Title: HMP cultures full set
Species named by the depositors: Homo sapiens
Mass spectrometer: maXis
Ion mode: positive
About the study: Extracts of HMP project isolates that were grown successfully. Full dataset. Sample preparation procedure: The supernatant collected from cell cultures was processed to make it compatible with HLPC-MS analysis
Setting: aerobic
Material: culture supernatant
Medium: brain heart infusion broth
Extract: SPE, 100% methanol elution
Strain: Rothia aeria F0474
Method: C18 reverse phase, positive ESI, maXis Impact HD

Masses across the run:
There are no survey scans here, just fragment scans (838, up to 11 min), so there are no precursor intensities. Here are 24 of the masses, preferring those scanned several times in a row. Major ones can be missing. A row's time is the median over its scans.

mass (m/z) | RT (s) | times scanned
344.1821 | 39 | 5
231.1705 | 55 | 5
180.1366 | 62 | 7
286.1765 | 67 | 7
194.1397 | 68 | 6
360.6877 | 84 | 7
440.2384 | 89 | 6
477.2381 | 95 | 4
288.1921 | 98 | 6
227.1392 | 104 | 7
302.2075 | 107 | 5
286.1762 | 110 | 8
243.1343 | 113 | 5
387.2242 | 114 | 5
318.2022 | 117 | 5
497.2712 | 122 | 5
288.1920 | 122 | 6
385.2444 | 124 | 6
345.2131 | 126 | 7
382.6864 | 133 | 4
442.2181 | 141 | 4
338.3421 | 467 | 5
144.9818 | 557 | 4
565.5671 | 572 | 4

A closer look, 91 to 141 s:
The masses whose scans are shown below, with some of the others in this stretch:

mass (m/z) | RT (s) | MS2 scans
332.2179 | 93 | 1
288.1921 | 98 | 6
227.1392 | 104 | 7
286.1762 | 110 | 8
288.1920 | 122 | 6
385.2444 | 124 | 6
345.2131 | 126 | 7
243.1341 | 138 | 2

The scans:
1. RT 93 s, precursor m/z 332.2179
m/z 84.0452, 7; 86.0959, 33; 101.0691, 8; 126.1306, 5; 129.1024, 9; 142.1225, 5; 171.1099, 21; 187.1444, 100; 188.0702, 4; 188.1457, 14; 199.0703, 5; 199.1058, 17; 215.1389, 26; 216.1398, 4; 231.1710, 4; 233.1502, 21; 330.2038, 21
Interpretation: Ion C15H30N3O5+, likely [M+H]+ of C15H29N3O5; structure open. Confidence 0.98.
Peak formulas, by exact mass: 84.0452: C4H6NO+; 86.0959: C5H12N+; 129.1024: C6H13N2O+; 142.1225: C8H16NO+ loss of C7H14N2O4; 187.1444: C9H19N2O2+ loss of C6H11NO3; 215.1389: C10H19N2O3+ loss of C5H11NO2; 231.1710: C11H23N2O3+ loss of C4H7NO2; 233.1502: C10H21N2O4+ loss of C5H9NO

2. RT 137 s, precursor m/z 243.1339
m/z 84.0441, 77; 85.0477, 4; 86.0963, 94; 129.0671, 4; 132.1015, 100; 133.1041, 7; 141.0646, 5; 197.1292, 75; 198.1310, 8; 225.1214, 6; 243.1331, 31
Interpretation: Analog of Pyroglutamylvaline (CC(C)C(NC(=O)C1CCC(=O)N1)C(=O)O); mass difference +14.0157, +CH2. (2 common, 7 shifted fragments) Ion C11H19N2O4+, neutral C11H18N2O4. Most simply one more CH2 (methylated form or homolog), position undetermined. The scaffold is a hypothesis.
Peak formulas, by exact mass: 84.0441: C4H6NO+ loss of C7H13NO3; 86.0963: C5H12N+ loss of C6H7NO4; 132.1015: C6H14NO2+ loss of C5H5NO2; 197.1292: C10H17N2O2+ loss of CH2O2; 243.1331: C11H19N2O4+ precursor

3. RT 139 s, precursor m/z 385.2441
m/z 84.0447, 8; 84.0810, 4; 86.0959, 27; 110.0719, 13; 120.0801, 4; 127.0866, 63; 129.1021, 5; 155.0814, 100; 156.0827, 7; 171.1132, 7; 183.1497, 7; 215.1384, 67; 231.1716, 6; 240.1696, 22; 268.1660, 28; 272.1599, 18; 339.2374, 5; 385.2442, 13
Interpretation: Ion formula C18H33N4O5+; adduct and structure open. Possibly formed in the source. Confidence 1.00.
Peak formulas, by exact mass: 84.0447: C4H6NO+; 84.0810: C5H10N+; 86.0959: C5H12N+; 110.0719: C5H8N3+; 120.0801: C8H10N+; 127.0866: C6H11N2O+; 129.1021: C6H13N2O+; 155.0814: C7H11N2O2+; 171.1132: C8H15N2O2+; 183.1497: C10H19N2O+; 215.1384: C10H19N2O3+ loss of C8H14N2O2; 231.1716: C11H23N2O3+ loss of C7H10N2O2; 240.1696: C12H22N3O2+ loss of C6H11NO3; 268.1660: C13H22N3O3+ loss of C5H11NO2; 272.1599: C12H22N3O4+ loss of C6H11NO; 339.2374: C17H31N4O3+ loss of CH2O2; 385.2442: C18H33N4O5+ precursor

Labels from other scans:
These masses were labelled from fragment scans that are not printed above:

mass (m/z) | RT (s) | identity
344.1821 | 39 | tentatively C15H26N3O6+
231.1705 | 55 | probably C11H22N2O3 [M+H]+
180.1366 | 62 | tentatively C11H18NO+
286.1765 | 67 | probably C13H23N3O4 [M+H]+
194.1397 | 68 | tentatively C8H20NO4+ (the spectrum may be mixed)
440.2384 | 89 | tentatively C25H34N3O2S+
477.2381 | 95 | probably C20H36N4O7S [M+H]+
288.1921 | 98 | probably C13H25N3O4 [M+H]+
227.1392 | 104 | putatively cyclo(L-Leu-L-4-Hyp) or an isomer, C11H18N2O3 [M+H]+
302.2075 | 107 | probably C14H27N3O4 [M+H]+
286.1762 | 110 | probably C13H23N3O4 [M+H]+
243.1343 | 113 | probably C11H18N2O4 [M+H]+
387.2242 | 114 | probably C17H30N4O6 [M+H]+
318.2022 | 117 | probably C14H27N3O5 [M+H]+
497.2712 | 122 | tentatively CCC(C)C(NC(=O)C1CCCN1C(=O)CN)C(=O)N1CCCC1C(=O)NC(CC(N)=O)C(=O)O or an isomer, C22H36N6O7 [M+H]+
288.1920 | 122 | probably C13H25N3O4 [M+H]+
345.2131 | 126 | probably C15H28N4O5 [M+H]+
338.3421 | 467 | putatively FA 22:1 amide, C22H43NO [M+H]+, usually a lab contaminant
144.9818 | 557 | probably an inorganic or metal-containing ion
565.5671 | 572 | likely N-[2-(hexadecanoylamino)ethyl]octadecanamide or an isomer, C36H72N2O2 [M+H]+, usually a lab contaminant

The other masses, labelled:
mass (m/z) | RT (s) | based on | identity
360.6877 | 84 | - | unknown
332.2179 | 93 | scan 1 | probably C15H29N3O5 [M+H]+
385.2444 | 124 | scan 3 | C18H33N4O5+
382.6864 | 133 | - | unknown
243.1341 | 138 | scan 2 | C11H19N2O4+
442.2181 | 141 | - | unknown